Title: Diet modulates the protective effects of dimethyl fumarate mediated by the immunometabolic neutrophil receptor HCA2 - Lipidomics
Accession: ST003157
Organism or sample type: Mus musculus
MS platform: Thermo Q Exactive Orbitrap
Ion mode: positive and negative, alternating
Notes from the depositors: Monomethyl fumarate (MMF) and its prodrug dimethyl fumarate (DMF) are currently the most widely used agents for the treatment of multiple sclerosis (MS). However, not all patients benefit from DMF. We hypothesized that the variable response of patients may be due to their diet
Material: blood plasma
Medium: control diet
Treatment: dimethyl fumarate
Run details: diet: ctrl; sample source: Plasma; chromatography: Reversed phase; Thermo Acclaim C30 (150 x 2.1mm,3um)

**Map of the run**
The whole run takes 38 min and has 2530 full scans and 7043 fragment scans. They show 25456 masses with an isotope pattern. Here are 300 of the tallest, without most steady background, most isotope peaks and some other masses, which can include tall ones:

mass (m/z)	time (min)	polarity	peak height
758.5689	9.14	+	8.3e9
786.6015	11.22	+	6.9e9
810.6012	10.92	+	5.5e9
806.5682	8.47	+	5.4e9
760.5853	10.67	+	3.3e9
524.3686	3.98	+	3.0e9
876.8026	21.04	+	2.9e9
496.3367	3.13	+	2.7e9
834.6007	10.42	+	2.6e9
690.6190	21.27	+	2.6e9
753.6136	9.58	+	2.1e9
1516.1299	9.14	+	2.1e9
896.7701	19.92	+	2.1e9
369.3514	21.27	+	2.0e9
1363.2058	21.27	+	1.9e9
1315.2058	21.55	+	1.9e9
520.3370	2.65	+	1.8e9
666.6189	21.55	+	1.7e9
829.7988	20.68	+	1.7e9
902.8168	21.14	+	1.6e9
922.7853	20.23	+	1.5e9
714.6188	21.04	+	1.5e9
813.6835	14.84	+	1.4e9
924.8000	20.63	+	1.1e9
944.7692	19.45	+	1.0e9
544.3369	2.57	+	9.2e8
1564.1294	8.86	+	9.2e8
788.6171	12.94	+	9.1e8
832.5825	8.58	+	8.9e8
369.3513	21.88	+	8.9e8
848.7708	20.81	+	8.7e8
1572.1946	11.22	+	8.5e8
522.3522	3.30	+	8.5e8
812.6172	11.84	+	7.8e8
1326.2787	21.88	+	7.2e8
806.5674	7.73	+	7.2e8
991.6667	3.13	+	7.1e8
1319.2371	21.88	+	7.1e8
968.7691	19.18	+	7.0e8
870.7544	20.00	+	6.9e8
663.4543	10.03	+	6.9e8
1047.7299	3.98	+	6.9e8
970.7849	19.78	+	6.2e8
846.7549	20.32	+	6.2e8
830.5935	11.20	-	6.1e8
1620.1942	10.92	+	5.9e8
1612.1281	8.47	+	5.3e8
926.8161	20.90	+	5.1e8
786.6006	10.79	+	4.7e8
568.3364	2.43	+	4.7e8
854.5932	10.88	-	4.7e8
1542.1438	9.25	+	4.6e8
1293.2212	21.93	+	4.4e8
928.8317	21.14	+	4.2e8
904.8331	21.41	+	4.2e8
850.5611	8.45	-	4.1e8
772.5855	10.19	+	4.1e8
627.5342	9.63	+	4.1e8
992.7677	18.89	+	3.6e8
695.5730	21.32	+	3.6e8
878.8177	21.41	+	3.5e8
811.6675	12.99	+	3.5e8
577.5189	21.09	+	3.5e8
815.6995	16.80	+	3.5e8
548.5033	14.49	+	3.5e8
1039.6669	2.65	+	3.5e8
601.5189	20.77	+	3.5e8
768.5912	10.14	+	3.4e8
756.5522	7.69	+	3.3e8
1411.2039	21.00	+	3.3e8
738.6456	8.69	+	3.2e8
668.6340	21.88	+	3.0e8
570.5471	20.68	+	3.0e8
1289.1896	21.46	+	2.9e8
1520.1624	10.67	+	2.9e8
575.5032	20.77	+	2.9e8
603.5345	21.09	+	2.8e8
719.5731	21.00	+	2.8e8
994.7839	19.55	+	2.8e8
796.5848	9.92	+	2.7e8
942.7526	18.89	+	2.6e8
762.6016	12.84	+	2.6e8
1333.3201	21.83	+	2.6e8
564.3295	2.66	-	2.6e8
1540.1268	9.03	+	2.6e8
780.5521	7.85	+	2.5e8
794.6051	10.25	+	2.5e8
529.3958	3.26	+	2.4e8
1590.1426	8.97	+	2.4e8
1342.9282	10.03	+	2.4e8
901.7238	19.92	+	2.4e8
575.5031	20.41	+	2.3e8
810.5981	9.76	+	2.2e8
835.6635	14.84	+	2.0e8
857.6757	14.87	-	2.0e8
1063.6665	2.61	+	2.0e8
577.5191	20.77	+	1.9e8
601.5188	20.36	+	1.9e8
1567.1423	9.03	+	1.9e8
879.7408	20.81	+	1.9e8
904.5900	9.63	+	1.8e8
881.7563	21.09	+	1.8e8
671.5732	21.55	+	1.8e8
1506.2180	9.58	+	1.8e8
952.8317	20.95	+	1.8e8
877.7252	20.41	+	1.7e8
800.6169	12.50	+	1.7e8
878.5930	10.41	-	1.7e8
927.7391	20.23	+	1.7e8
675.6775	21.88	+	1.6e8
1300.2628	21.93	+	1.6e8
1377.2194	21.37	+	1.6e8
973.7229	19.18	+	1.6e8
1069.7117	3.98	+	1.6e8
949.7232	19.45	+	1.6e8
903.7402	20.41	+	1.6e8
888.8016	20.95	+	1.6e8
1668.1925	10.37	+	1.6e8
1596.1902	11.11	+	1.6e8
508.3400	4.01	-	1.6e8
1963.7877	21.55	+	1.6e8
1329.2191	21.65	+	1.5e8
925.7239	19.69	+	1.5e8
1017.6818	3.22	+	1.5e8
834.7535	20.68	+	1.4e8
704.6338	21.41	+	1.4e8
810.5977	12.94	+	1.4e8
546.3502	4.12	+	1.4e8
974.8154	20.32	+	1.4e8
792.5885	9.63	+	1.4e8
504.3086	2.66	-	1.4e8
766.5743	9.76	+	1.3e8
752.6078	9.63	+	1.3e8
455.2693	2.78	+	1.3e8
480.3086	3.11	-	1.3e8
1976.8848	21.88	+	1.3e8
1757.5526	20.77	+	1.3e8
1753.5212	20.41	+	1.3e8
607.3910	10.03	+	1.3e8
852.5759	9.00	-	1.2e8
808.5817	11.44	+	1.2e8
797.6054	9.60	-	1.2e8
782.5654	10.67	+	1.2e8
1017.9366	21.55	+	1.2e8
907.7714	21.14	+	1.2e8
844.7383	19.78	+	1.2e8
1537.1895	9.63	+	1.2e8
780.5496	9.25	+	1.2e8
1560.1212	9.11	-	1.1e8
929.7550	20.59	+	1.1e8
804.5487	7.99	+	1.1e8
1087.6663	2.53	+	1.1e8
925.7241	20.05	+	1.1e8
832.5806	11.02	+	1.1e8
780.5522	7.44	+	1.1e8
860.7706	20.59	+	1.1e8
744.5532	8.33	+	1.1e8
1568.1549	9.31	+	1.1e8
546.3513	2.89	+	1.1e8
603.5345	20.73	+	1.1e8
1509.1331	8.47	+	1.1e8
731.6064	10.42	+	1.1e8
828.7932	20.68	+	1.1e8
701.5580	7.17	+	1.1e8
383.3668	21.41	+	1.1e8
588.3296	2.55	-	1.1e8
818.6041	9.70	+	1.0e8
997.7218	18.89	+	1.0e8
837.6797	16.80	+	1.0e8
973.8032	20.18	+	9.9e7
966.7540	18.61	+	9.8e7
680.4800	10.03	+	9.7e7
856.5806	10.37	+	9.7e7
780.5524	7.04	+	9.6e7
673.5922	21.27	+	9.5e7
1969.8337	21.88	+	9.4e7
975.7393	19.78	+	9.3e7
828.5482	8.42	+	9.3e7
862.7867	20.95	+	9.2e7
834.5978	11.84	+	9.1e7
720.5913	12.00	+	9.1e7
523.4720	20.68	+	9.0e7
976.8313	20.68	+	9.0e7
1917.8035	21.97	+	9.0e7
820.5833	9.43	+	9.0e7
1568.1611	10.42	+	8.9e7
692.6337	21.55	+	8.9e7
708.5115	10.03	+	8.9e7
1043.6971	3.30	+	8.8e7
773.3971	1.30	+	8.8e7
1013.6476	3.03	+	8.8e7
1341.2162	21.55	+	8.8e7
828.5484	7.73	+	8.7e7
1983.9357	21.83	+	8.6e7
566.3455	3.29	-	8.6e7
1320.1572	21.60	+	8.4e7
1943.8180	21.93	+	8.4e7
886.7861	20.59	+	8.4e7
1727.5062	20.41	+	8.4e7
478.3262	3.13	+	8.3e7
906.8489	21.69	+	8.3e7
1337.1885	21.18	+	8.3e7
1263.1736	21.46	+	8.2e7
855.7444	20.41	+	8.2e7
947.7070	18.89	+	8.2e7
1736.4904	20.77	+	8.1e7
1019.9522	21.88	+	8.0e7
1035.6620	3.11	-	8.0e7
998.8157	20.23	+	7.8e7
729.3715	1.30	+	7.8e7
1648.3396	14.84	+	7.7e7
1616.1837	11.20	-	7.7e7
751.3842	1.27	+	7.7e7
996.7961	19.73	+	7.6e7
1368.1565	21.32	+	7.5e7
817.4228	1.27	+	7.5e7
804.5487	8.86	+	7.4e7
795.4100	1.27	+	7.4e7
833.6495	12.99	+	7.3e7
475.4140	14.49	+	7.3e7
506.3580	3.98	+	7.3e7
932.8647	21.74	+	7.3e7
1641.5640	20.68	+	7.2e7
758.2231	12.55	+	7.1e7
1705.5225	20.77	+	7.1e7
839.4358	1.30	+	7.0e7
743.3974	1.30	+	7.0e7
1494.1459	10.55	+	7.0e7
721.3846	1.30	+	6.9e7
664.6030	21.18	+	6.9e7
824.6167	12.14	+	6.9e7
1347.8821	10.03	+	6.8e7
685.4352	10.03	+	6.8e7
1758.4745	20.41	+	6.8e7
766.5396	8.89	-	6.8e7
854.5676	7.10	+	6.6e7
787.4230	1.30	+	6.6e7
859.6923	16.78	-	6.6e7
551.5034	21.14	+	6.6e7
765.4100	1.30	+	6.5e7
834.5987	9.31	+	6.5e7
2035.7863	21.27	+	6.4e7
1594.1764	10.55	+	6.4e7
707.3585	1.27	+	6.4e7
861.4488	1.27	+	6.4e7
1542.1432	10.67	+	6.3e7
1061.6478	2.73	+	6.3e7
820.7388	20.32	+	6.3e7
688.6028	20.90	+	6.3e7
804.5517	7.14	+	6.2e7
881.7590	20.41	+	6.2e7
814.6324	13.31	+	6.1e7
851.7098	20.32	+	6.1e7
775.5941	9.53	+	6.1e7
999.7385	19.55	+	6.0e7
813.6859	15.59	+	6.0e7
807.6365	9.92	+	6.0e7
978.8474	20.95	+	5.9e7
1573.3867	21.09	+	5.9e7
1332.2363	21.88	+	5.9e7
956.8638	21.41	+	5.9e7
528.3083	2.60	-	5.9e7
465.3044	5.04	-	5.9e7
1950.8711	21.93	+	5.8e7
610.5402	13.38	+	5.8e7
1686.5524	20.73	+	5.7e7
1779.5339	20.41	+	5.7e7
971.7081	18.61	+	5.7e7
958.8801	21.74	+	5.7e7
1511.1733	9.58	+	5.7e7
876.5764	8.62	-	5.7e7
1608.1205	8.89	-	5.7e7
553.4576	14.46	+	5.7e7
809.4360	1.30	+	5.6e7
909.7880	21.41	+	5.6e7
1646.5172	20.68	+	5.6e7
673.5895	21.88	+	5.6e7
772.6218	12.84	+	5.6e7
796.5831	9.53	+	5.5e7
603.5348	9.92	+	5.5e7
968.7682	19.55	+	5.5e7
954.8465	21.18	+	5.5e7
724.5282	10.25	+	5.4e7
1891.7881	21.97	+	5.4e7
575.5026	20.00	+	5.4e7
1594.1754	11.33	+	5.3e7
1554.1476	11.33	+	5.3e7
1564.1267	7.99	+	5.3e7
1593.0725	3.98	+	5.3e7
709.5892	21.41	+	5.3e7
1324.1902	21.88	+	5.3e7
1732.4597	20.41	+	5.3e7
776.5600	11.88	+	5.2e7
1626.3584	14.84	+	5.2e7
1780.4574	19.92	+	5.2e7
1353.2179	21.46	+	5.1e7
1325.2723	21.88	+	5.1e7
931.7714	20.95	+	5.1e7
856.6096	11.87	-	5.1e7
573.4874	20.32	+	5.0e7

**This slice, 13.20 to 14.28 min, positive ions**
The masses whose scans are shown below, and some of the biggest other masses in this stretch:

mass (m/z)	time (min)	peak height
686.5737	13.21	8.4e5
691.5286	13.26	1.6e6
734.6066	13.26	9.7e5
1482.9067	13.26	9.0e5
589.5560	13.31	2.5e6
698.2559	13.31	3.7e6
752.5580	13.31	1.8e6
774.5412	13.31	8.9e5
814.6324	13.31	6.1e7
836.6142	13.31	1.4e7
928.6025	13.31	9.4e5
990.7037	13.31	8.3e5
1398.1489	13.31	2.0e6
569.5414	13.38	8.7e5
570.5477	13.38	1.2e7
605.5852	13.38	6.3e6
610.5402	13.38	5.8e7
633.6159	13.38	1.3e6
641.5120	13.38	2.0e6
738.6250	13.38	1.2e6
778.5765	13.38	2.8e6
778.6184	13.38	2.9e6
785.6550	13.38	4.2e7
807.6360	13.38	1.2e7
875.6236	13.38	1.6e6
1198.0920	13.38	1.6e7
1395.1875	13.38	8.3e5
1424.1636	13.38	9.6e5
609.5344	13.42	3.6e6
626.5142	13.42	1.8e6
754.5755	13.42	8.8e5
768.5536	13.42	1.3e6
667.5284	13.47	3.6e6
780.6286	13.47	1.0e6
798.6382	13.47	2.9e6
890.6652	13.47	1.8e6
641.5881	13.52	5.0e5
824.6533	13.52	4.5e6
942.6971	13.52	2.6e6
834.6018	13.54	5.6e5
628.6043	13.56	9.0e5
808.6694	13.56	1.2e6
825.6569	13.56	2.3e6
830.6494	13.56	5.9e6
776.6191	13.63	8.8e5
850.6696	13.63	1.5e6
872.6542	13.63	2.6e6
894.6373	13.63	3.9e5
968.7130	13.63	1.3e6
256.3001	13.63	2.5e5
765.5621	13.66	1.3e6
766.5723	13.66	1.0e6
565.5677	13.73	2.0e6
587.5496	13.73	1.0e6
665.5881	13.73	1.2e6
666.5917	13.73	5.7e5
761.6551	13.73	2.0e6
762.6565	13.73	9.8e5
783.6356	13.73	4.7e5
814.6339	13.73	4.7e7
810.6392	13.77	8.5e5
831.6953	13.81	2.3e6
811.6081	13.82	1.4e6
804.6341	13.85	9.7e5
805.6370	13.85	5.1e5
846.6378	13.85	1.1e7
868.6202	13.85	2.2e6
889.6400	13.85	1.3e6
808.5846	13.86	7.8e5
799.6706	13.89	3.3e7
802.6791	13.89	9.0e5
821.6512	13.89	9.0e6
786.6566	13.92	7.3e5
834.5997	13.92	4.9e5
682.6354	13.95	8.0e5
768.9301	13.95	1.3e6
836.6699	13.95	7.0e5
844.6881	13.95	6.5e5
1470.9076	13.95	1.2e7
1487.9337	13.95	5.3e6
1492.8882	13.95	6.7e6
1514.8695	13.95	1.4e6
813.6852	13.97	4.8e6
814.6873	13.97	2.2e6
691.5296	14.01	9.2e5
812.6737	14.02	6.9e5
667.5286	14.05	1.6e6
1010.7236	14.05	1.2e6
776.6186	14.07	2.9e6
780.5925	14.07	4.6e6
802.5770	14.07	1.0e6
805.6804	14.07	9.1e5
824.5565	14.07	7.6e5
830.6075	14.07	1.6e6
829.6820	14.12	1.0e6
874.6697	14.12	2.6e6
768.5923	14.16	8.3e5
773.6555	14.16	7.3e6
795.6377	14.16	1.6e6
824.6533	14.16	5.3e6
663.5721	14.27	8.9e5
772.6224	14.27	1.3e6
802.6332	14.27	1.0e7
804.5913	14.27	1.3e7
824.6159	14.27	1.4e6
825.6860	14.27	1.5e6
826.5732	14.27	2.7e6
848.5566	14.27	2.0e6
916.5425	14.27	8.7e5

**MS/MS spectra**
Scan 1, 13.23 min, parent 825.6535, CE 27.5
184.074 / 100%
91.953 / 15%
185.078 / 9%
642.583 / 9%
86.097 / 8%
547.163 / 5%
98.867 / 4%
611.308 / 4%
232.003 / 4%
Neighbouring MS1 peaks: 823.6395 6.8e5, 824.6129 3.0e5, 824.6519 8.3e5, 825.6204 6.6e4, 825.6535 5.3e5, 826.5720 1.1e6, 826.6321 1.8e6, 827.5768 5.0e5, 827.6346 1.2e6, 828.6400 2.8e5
Probably PC O-40:4, C48H90NO7P, as [M+H]+. What was isolated is the M+1 isotope of that ion.

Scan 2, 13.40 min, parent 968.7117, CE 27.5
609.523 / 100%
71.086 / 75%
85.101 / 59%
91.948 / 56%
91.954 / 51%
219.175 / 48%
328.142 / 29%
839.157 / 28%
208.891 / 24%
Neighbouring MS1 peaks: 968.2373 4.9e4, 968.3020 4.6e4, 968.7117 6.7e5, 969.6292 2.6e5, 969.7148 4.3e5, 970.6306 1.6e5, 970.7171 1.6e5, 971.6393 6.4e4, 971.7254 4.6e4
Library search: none. No confident formula. Low-mass fragments fit 85.101 C6H13+, 71.086 C5H11+.

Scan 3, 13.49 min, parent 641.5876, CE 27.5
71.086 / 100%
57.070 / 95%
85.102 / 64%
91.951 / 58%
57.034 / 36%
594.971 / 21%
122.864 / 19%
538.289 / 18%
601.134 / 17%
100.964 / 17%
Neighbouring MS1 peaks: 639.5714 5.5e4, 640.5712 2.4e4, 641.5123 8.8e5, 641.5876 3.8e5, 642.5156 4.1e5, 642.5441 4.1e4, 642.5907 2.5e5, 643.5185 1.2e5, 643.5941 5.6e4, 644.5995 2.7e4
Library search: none. Candidate ion formulas, none certain: C43H77O3+, score 0.38. Low-mass fragments fit 85.102 C6H13+, 71.086 C5H11+, 57.070 C4H9+, 57.034 C3H5O+. The spectrum may be mixed.

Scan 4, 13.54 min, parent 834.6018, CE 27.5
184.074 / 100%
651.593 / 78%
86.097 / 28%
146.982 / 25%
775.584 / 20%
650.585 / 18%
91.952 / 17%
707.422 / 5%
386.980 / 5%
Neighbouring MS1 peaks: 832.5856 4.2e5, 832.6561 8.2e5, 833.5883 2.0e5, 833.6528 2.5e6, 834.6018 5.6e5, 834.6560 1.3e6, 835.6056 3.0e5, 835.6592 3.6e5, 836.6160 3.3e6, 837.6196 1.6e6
Best ion formula, uncertain: C46H86NNaO8P+. Another ion of the same compound would help confirm this. The spectrum may be mixed.
Peak formulas, by exact mass: m/z 86.097 C5H12N+; m/z 146.982 C2H5NaO4P+; m/z 775.584 C44H83NNaO6P+•

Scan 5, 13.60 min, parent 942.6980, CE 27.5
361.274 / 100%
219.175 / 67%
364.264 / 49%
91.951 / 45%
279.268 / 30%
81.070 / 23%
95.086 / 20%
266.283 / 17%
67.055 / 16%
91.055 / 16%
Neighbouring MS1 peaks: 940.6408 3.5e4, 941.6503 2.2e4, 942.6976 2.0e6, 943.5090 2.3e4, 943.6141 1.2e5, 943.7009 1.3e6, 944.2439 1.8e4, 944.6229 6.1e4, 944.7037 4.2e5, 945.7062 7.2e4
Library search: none. No confident formula. Low-mass fragments fit 95.086 C7H11+, 91.055 C7H7+, 81.070 C6H9+, 67.055 C5H7+. Often a marker: 91.055 (benzyl or tropylium); isomers are possible.

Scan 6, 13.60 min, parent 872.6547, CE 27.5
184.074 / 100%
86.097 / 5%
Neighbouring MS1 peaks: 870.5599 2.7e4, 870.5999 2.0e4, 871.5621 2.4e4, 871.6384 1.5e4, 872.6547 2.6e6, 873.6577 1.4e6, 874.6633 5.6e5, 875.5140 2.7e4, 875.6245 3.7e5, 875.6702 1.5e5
ether phosphatidylcholine; PC O-44:8; C52H90NO7P; [M+H]+.
Peak formulas, by exact mass: m/z 86.097 C5H12N+; m/z 184.074 C5H15NO4P+

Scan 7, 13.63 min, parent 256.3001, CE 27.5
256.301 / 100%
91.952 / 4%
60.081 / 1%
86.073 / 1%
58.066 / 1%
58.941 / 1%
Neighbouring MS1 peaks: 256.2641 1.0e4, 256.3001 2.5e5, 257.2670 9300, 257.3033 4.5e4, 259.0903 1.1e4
Ion formula C17H38N+; adduct and structure open.

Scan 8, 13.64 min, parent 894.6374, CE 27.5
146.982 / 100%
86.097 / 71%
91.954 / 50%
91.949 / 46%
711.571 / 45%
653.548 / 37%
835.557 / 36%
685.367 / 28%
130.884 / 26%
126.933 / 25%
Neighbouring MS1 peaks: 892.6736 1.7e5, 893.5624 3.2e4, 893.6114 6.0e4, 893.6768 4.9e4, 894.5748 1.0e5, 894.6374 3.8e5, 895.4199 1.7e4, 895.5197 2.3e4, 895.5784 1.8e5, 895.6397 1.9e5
Appears at about the same time as scan 6, and the two masses fit one molecule, C52H90NO7P, as [M+H]+ there and [M+Na]+ here. Probably PC O-44:8, C52H90NO7P, as [M+Na]+. Another ion of the same compound would help confirm this.
Peak formulas, by exact mass: m/z 86.097 C5H12N+; m/z 146.982 C2H5NaO4P+

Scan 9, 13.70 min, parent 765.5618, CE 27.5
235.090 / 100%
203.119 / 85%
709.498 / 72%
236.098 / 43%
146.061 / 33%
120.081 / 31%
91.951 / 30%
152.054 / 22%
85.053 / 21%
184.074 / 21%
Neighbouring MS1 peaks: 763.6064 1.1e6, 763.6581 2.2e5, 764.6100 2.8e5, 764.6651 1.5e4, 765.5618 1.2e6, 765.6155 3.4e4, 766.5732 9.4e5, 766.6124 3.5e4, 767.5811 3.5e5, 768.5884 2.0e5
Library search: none. No confident formula. Neutral losses: C4H8 to 709.498. Low-mass fragments fit 120.081 C8H10N+. Often a marker: 120.081 (phenylalanine immonium); isomers are possible.

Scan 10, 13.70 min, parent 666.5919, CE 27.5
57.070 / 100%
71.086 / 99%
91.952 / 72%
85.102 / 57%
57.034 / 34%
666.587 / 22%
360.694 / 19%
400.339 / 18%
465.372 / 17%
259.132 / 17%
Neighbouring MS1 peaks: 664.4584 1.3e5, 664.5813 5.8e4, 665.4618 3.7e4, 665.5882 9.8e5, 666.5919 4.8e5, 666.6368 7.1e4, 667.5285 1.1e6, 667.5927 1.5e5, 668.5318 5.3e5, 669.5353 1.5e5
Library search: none. No confident formula. Low-mass fragments fit 85.102 C6H13+, 71.086 C5H11+, 57.070 C4H9+, 57.034 C3H5O+.

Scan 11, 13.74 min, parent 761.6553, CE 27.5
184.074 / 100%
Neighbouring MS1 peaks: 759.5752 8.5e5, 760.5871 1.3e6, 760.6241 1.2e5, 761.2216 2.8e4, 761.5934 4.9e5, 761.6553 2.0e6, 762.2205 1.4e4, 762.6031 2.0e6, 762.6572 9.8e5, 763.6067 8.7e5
Likely formula C43H89N2O6P ([M+H]+, ion C43H90N2O6P+).
Peak formulas, by exact mass: m/z 184.074 C5H15NO4P+

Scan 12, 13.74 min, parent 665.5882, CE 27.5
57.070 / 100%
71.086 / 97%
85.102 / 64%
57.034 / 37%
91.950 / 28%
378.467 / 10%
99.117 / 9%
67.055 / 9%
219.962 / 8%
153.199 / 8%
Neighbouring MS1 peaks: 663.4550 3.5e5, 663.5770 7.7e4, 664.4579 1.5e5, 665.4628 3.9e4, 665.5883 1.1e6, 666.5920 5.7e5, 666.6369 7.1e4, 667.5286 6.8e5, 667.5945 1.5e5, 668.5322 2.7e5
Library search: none. Candidate ion formulas, none certain: C45H77O3+, score 0.55. The first would be C45H76O3 as [M+H]+. Under C45H77O3+: fragments: 99.117 C7H15+, 85.102 C6H13+, 71.086 C5H11+, 67.055 C5H7+, 57.070 C4H9+, 57.034 C3H5O+.

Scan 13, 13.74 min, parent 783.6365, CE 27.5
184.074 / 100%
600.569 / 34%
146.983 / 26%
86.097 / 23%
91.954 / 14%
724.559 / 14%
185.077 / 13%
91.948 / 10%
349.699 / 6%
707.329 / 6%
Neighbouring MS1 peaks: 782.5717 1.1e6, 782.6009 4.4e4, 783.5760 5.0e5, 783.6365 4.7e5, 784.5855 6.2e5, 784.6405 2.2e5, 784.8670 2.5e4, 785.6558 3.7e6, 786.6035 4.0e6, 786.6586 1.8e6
Comes out with scan 11, and together they fit one molecule, C43H89N2O6P, as [M+H]+ there and [M+Na]+ here. So this ion is probably C43H89N2NaO6P+.
Peak formulas, by exact mass: m/z 86.097 C5H12N+; m/z 146.983 C2H5NaO4P+; m/z 724.559 C40H80NNaO6P+ loss of C3H9N

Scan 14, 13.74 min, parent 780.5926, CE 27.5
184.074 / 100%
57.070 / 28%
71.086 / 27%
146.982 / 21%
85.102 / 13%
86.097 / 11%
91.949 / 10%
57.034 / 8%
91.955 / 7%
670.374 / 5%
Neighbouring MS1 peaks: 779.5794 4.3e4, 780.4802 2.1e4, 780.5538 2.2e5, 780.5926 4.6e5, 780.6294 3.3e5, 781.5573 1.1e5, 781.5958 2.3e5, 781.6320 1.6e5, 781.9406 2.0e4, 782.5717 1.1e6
Likely formula C45H82NO7P ([M+H]+, ion C45H83NO7P+). Likely class: Glycerophospholipids. A better scan would help confirm this. The spectrum may be mixed.
Peak formulas, by exact mass: m/z 57.034 C3H5O+; m/z 57.070 C4H9+; m/z 71.086 C5H11+; m/z 85.102 C6H13+; m/z 86.097 C5H12N+; m/z 184.074 C5H15NO4P+

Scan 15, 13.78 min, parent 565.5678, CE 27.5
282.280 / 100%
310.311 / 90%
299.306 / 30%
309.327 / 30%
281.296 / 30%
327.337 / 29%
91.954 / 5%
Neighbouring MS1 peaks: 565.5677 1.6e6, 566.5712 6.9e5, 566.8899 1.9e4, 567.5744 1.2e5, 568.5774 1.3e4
[M+H]+ of C36H72N2O2; probably N-[2-(hexadecanoylamino)ethyl]octadecanamide, CCCCCCCCCCCCCCCCCC(=O)NCCNC(=O)CCCCCCCCCCCCCCC or a near isomer. Likely class: Fatty Acyls.
Peak formulas, by exact mass: m/z 281.296 C18H37N2+; m/z 282.280 C18H36NO+; m/z 299.306 C18H39N2O+; m/z 309.327 C20H41N2+; m/z 310.311 C20H40NO+; m/z 327.337 C20H43N2O+

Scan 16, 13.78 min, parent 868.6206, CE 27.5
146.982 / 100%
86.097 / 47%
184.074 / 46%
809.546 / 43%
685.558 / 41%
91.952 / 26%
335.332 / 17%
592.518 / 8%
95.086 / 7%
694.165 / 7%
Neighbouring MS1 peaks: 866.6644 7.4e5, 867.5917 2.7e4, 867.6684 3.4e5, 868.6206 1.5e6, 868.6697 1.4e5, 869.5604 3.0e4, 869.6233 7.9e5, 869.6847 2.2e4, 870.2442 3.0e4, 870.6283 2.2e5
Lipid PC O-42:7 (C50H88NO7P, [M+Na]+); chains and positions are not fixed. Another ion of the same compound would help confirm this.
Peak formulas, by exact mass: m/z 86.097 C5H12N+; m/z 95.086 C7H11+; m/z 146.982 C2H5NaO4P+; m/z 809.546 C47H79NaO7P+ loss of C3H9N

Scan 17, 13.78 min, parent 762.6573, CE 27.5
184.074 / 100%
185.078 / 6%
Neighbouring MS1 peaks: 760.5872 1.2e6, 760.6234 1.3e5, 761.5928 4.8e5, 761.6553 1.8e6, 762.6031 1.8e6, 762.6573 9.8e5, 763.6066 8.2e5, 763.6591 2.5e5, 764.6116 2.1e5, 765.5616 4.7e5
Probably SM 38:0;O2, C43H89N2O6P, as [M+H]+. What was isolated is the M+1 isotope of that ion. The spectrum may be mixed.

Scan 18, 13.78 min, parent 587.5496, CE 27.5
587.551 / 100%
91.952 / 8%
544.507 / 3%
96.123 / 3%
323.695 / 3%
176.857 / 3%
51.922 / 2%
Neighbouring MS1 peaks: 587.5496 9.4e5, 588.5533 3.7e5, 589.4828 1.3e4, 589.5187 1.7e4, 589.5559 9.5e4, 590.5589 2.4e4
Comes out with scan 15, and the two masses fit one molecule, C36H72N2O2, as [M+H]+ there and [M+Na]+ here. The ion is then C36H72N2NaO2+.

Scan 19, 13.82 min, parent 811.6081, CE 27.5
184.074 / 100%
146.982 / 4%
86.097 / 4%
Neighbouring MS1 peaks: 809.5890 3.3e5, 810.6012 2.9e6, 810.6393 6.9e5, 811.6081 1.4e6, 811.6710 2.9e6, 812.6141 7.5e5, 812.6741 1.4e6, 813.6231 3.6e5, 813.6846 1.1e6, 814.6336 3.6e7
Best ion formula, uncertain: C44H86NNaO8P+. What was isolated is the M+1 isotope of that ion. The spectrum may be mixed.

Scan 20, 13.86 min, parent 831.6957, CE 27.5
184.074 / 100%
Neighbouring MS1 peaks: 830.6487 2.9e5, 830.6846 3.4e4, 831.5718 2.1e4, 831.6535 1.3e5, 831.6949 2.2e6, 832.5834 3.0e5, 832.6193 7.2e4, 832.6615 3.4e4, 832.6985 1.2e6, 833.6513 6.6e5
Best ion formula, uncertain: C47H96N2O7P+. A better scan would help confirm this.
Peak formulas, by exact mass: m/z 184.074 C5H15NO4P+

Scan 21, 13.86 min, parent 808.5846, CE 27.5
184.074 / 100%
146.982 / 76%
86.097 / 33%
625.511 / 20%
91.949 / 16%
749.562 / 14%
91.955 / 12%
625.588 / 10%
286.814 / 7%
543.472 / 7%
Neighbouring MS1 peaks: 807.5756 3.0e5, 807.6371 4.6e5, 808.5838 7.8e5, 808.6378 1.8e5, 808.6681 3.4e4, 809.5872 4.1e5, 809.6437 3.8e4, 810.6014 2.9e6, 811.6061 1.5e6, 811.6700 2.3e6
Best ion formula, uncertain: C44H84NNaO8P+. Likely class: Glycerophospholipids. A better scan would help confirm this.
Peak formulas, by exact mass: m/z 86.097 C5H12N+; m/z 146.982 C2H5NaO4P+

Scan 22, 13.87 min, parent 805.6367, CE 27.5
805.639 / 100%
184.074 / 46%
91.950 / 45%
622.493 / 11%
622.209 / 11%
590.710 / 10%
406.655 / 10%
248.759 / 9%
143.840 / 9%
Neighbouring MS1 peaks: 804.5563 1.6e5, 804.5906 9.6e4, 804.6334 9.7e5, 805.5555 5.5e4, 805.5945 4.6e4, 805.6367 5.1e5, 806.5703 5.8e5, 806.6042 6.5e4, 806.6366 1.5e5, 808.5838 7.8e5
Best ion formula, uncertain: C44H90N2O8P+. Another ion of the same compound would help confirm this.

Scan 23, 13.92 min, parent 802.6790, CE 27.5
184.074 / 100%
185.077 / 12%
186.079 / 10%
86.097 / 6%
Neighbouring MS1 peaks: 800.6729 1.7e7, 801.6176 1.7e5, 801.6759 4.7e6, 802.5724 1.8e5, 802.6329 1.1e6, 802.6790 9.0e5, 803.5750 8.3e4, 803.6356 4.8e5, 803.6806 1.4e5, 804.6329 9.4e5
A weak lead: SM 40:2;O2, C45H89N2O6P, [M+NH4]+. Another ion of the same compound would help confirm this. The spectrum may be mixed.
Peak formulas, by exact mass: m/z 86.097 C5H12N+; m/z 184.074 C5H15NO4P+

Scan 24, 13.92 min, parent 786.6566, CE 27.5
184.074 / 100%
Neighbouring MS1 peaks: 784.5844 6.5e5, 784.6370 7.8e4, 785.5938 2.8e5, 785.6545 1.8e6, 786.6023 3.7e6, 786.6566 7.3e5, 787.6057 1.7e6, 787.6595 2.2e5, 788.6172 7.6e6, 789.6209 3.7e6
Probably SM 40:2;O2, C45H89N2O6P, as [M+H]+. What was isolated is the M+1 isotope of that ion. The spectrum may be mixed.

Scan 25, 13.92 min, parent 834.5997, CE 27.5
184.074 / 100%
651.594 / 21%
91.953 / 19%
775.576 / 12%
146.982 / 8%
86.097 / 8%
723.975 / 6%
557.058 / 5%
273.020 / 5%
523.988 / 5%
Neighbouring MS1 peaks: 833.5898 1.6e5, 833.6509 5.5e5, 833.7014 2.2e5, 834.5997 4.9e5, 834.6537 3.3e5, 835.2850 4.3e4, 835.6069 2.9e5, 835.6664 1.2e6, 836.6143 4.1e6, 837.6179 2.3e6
Likely formula C48H84NO8P ([M+H]+, ion C48H85NO8P+).
Peak formulas, by exact mass: m/z 86.097 C5H12N+; m/z 184.074 C5H15NO4P+; m/z 651.594 C41H79O5+

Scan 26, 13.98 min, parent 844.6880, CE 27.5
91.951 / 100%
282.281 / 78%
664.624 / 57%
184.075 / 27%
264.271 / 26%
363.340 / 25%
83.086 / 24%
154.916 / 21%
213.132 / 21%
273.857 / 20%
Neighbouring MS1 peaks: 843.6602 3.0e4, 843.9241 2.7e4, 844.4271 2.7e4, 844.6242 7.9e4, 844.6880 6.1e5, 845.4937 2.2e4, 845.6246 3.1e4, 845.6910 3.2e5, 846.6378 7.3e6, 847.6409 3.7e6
Best ion formula, uncertain: C48H94NO10+.
Peak formulas, by exact mass: m/z 83.086 C6H11+; m/z 184.075 C12H10NO+; m/z 264.271 C18H34N+; m/z 282.281 C18H36NO+; m/z 664.624 C42H82NO4+

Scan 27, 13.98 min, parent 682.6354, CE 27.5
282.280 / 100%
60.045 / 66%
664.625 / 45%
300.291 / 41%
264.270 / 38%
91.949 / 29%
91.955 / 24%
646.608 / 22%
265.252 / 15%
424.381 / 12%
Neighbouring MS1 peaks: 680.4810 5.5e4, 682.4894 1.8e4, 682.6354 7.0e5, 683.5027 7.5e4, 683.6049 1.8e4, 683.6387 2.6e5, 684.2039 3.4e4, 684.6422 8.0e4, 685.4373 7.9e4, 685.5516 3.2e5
Likely formula C42H83NO5 ([M+H]+, ion C42H84NO5+). Likely class: Sphingolipids.
Peak formulas, by exact mass: m/z 60.045 C2H6NO+; m/z 264.270 C18H34N+; m/z 265.252 C18H33O+; m/z 282.280 C18H36NO+; m/z 300.291 C18H38NO2+; m/z 424.381 C26H50NO3+; m/z 664.625 C42H82NO4+ loss of H2O

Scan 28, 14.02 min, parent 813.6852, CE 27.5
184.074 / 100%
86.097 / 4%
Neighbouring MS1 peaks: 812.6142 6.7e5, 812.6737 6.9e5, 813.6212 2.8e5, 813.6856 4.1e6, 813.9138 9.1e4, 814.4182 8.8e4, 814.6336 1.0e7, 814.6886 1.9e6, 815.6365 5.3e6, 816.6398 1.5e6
Level 3: SM 42:2;O2 | C47H93N2O6P | [M+H]+. Sum composition; the individual chains are not resolved.
Peak formulas, by exact mass: m/z 86.097 C5H12N+; m/z 184.074 C5H15NO4P+

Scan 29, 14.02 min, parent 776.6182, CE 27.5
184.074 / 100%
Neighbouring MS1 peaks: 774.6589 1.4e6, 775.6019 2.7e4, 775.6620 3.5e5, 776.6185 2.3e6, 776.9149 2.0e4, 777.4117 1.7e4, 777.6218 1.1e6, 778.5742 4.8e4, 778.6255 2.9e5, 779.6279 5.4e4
phosphatidylcholine; PC 35:0; C43H86NO8P; [M+H]+.
Peak formulas, by exact mass: m/z 184.074 C5H15NO4P+

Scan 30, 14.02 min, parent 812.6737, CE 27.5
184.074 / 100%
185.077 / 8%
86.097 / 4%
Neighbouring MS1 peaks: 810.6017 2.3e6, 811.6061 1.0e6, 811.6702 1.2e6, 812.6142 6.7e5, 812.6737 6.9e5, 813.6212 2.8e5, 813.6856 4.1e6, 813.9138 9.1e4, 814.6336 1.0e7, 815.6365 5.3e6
Probably SM 42:3;O2, C47H91N2O6P, as [M+H]+. What was isolated is the M+1 isotope of that ion.

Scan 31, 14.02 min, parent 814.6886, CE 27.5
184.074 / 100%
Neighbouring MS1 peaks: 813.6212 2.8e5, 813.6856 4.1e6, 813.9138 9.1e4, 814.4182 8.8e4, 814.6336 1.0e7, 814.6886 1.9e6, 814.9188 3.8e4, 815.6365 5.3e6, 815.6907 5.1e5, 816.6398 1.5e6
Lipid SM 42:2;O2 (C47H93N2O6P, [M+H]+); chains and positions are not fixed. What was isolated is the M+1 isotope of that ion. The spectrum may be mixed.

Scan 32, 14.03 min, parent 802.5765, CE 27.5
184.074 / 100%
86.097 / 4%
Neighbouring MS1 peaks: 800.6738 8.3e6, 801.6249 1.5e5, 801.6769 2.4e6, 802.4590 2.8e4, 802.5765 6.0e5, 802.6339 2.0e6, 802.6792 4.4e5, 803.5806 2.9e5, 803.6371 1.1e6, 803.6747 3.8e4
This mass peaks at the same time as that of scan 14, and together they fit one molecule, C45H82NO7P, as [M+H]+ there and [M+Na]+ here. The ion is then C45H82NNaO7P+.
Peak formulas, by exact mass: m/z 86.097 C5H12N+

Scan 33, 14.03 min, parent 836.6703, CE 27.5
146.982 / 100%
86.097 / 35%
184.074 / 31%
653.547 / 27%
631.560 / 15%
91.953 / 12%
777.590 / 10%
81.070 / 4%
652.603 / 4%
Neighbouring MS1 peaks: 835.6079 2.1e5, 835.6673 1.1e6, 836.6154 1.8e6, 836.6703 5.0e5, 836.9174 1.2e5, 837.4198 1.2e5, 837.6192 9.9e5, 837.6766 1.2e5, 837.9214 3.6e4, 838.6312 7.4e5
Probably SM 42:2;O2, C47H93N2O6P, as [M+Na]+. What was isolated is the M+1 isotope of that ion. The spectrum may be mixed.

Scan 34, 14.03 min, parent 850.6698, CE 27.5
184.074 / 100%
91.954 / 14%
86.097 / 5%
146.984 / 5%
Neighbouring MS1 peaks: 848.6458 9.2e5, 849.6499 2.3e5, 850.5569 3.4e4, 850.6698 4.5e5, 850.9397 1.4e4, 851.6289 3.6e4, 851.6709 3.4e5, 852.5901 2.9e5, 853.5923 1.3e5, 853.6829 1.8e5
Probably PC O-42:5, C50H92NO7P, as [M+H]+.
Peak formulas, by exact mass: m/z 86.097 C5H12N+; m/z 146.984 C4H4O4P+; m/z 184.074 C5H15NO4P+

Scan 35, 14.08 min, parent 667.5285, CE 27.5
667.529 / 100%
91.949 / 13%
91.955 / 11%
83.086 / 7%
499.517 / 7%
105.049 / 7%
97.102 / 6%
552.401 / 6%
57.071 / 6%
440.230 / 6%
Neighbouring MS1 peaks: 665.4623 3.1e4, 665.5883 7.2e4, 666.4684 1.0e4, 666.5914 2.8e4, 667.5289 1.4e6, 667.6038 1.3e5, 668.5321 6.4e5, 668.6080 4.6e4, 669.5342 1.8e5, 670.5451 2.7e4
Best ion formula, uncertain: C41H72NaO5+. Another ion of the same compound would help confirm this.

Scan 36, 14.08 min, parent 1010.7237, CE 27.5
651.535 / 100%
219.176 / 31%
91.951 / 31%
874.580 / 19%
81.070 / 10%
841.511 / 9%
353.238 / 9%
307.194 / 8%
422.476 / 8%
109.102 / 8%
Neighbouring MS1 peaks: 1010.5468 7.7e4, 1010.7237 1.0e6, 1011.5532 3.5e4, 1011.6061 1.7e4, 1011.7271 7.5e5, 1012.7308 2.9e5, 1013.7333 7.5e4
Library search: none. No confident formula. Low-mass fragments fit 109.102 C8H13+, 81.070 C6H9+.

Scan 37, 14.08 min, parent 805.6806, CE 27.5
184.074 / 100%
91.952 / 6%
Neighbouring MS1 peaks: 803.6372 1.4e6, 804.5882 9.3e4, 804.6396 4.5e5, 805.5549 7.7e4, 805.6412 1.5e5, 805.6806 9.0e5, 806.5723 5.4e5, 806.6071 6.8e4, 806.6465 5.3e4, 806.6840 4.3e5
Likely formula C45H93N2O7P ([M+H]+, ion C45H94N2O7P+).
Peak formulas, by exact mass: m/z 184.074 C5H15NO4P+

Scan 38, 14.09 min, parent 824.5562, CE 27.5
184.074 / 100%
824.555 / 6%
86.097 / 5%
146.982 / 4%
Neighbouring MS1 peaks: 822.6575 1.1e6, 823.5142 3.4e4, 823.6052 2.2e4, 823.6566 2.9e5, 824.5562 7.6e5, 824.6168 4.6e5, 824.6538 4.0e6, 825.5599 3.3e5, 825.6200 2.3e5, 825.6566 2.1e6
This mass peaks at the same time as that of scan 14, and the two masses fit one molecule, C45H82NO7P, as [M+H]+ there and [M+2Na-H]+ here. Going by this scan only: Probably PC 36:2, C44H84NO8P, as [M+K]+. Another ion of the same compound would help confirm this. The spectrum may be mixed.
Peak formulas, by exact mass: m/z 86.097 C5H12N+; m/z 824.555 C44H84KNO8P+ (precursor)

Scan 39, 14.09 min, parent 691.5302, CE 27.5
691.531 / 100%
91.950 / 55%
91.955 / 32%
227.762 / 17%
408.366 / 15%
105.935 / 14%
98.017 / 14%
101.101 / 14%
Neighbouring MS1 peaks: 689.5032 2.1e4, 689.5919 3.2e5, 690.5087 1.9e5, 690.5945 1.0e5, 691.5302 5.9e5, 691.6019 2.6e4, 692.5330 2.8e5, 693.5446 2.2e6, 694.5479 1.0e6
Likely inorganic or metal-containing ion.

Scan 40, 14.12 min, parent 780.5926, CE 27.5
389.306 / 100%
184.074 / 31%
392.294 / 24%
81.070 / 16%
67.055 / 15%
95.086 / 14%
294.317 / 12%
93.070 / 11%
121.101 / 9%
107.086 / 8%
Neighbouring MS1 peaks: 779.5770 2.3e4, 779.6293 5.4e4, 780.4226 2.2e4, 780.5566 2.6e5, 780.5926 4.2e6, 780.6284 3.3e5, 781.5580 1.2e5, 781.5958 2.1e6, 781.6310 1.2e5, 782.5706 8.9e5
Ion formula C45H83NO7P+; adduct and structure open. Likely class: Glycerophospholipids.
Peak formulas, by exact mass: m/z 67.055 C5H7+; m/z 81.070 C6H9+; m/z 93.070 C7H9+; m/z 95.086 C7H11+; m/z 107.086 C8H11+; m/z 121.101 C9H13+; m/z 184.074 C5H15NO4P+; m/z 294.317 C20H40N+; m/z 389.306 C25H41O3+

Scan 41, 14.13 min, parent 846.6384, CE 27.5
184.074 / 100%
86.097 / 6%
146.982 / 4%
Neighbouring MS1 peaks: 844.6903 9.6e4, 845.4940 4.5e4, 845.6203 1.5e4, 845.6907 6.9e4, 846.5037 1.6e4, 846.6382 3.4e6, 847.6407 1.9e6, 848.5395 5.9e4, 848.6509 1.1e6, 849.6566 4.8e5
This mass peaks at the same time as that of scan 16, and the two masses fit one molecule, C50H88NO7P, as [M+Na]+ there and [M+H]+ here. The ion is then C50H89NO7P+.
Peak formulas, by exact mass: m/z 86.097 C5H12N+; m/z 184.074 C5H15NO4P+

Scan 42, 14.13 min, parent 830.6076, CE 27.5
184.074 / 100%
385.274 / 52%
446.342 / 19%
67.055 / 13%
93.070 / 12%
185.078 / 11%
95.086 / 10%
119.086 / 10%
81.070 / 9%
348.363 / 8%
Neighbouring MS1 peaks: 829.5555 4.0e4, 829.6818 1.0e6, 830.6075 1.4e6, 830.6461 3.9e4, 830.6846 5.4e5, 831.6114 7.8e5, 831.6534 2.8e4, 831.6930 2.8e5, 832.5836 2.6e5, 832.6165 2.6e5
Ion formula C49H85NO7P+; adduct and structure open. Likely class: Glycerophospholipids.
Peak formulas, by exact mass: m/z 67.055 C5H7+; m/z 81.070 C6H9+; m/z 93.070 C7H9+; m/z 95.086 C7H11+; m/z 119.086 C9H11+; m/z 184.074 C5H15NO4P+; m/z 348.363 C24H46N+

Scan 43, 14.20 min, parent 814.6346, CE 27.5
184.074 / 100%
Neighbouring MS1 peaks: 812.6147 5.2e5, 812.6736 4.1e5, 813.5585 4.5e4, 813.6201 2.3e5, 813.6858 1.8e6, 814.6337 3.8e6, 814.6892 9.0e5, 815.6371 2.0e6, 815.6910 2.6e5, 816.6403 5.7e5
[M+H]+ of PC 38:2, C46H88NO8P (rule-based lipid annotation).
Peak formulas, by exact mass: m/z 184.074 C5H15NO4P+

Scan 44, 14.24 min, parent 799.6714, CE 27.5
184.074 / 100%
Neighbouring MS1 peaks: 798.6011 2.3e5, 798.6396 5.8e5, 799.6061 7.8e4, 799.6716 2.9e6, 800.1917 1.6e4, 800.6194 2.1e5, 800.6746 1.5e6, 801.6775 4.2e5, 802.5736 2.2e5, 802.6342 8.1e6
SM 41:2;O2, C46H91N2O6P, [M+H]+; sphingomyelin by its class-specific fragments.
Peak formulas, by exact mass: m/z 184.074 C5H15NO4P+

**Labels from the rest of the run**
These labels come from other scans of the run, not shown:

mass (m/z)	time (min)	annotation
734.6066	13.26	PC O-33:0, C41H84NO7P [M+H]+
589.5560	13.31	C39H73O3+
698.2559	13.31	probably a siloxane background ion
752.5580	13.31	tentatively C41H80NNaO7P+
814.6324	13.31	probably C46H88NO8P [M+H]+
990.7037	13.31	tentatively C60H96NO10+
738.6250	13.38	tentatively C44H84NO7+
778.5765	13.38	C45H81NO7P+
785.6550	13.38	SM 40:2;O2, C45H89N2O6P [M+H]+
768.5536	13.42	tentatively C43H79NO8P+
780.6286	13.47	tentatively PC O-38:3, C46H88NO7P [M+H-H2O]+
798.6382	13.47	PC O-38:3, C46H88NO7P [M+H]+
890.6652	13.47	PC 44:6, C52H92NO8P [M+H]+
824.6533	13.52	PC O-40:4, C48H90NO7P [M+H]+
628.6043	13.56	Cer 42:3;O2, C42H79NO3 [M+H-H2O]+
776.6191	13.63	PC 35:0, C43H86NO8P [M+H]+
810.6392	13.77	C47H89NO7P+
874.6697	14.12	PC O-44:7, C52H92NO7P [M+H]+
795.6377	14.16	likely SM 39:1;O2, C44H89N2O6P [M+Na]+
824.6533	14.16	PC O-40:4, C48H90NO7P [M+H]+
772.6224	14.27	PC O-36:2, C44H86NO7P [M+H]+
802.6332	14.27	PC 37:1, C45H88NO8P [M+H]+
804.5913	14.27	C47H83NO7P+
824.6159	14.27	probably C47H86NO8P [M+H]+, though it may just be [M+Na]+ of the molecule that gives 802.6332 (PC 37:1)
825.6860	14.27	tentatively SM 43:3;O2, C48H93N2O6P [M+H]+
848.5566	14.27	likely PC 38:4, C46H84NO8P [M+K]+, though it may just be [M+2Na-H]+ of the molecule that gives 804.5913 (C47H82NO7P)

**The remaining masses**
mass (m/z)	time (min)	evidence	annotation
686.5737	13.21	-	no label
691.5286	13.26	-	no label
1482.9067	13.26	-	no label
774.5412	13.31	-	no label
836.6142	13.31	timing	probably [M+Na]+ of the molecule that gives 814.6324 (C46H88NO8P)
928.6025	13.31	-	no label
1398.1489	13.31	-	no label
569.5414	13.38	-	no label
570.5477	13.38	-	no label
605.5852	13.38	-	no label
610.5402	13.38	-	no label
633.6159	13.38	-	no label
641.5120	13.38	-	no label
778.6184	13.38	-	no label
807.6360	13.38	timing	probably [M+Na]+ of the molecule that gives 785.6550 (SM 40:2;O2)
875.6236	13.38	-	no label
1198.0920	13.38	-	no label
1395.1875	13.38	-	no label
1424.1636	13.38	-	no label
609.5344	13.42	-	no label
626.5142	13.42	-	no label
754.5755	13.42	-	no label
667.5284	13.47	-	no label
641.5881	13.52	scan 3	no label
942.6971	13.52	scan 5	no label
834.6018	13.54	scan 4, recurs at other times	tentatively C46H86NNaO8P+ (the spectrum may be mixed) (perhaps background, or a peak's tail)
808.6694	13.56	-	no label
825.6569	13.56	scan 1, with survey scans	probably an isotope peak of 824.6533
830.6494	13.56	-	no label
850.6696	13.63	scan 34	likely PC O-42:5, C50H92NO7P [M+H]+
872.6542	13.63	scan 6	PC O-44:8, C52H90NO7P [M+H]+
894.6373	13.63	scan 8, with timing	probably [M+Na]+ of the molecule that gives 872.6542 (PC O-44:8)
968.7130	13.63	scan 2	no label
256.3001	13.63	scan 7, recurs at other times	probably C17H38N+ (perhaps background, or a peak's tail)
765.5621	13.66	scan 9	no label
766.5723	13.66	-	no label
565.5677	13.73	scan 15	likely N-[2-(hexadecanoylamino)ethyl]octadecanamide or an isomer, C36H72N2O2 [M+H]+, usually a lab contaminant
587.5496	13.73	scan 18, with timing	probably [M+Na]+ of the molecule that gives 565.5677 (likely N-[2-(hexadecanoylamino)ethyl]octadecanamide or an isomer), usually a lab contaminant
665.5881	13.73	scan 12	no label
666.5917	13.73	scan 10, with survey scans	probably an isotope peak of 665.5881
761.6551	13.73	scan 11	probably C43H89N2O6P [M+H]+
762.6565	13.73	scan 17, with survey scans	probably an isotope peak of 761.6551
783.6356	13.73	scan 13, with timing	probably [M+Na]+ of the molecule that gives 761.6551 (C43H89N2O6P)
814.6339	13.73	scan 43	PC 38:2, C46H88NO8P [M+H]+
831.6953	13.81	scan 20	tentatively C47H96N2O7P+
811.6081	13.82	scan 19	perhaps an isotope peak of C44H86NNaO8P+
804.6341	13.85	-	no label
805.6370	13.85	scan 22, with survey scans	probably an isotope peak of 804.6341, and not the ion that its scan alone suggests
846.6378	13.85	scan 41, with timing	probably [M+H]+ of the molecule that gives 868.6202 (likely PC O-42:7)
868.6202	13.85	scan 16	likely PC O-42:7, C50H88NO7P [M+Na]+
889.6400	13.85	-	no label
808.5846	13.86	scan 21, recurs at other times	tentatively C44H84NNaO8P+ (perhaps background, or a peak's tail)
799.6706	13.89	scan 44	SM 41:2;O2, C46H91N2O6P [M+H]+
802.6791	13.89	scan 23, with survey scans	probably an isotope peak of 799.6706, and not the ion that its scan alone suggests
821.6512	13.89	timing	probably [M+Na]+ of the molecule that gives 799.6706 (SM 41:2;O2)
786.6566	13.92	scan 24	perhaps an isotope peak of C45H90N2O6P+
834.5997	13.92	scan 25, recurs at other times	probably C48H84NO8P [M+H]+ (perhaps background, or a peak's tail)
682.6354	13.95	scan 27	probably C42H83NO5 [M+H]+
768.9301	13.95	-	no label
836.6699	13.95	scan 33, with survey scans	probably an isotope peak of 835.6669
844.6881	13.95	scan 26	tentatively C48H94NO10+
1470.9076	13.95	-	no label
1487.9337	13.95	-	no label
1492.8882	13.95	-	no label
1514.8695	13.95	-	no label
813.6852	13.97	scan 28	SM 42:2;O2, C47H93N2O6P [M+H]+
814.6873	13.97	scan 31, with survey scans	probably an isotope peak of 813.6852
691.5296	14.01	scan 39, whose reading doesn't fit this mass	no label
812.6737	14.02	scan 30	perhaps an isotope peak of C47H92N2O6P+
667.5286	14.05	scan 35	tentatively C41H72NaO5+
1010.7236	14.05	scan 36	no label
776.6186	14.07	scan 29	PC 35:0, C43H86NO8P [M+H]+
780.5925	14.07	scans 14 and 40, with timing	probably [M+H]+ of the molecule that gives 802.5770 (tentatively C45H82NO7P)
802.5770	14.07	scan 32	tentatively C45H82NNaO7P+ (the spectrum may be mixed), which with 780.5925 fits [M+Na]+ of C45H82NO7P
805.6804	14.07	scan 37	probably C45H93N2O7P [M+H]+
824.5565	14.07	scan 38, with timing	likely PC 36:2, C44H84NO8P [M+K]+ (the spectrum may be mixed), though it may just be [M+2Na-H]+ of the molecule that gives 802.5770 (tentatively C45H82NO7P)
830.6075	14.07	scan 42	C49H85NO7P+
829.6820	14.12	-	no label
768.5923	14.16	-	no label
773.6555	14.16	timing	probably [M+H]+ of the molecule that gives 795.6377 (likely SM 39:1;O2)
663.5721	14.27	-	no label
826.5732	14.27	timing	probably [M+Na]+ of the molecule that gives 804.5913 (C47H82NO7P)
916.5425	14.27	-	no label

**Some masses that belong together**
- At 13.31 min, 2 masses probably come from one molecule, C46H88NO8P: 814.6324 [M+H]+ and 836.6142 [M+Na]+.
- At 13.38 min, 2 masses probably come from one molecule, SM 40:2;O2 (C45H89N2O6P): 785.6550 [M+H]+ and 807.6360 [M+Na]+.
- At 13.63 min, 2 masses probably come from one molecule, PC O-44:8 (C52H90NO7P): 872.6542 [M+H]+ and 894.6373 [M+Na]+.
- At 13.73 min, 2 masses probably come from one molecule, likely N-[2-(hexadecanoylamino)ethyl]octadecanamide or an isomer (C36H72N2O2), usually a lab contaminant: 565.5677 [M+H]+ and 587.5496 [M+Na]+.
- At 13.73 min, 2 masses probably come from one molecule, C43H89N2O6P: 761.6551 [M+H]+ and 783.6356 [M+Na]+.
- At 13.85 min, 2 masses probably come from one molecule, likely PC O-42:7 (C50H88NO7P): 868.6202 [M+Na]+ and 846.6378 [M+H]+.
- At 13.89 min, 2 masses probably come from one molecule, SM 41:2;O2 (C46H91N2O6P): 799.6706 [M+H]+ and 821.6512 [M+Na]+.
- At 14.07 min, 2 masses probably come from one molecule, C45H82NO7P: 802.5770 [M+Na]+ and 780.5925 [M+H]+.
- At 14.16 min, 2 masses probably come from one molecule, likely SM 39:1;O2 (C44H89N2O6P): 795.6377 [M+Na]+ and 773.6555 [M+H]+.
- At 14.27 min, 2 masses probably come from one molecule, C47H82NO7P: 804.5913 [M+H]+ and 826.5732 [M+Na]+.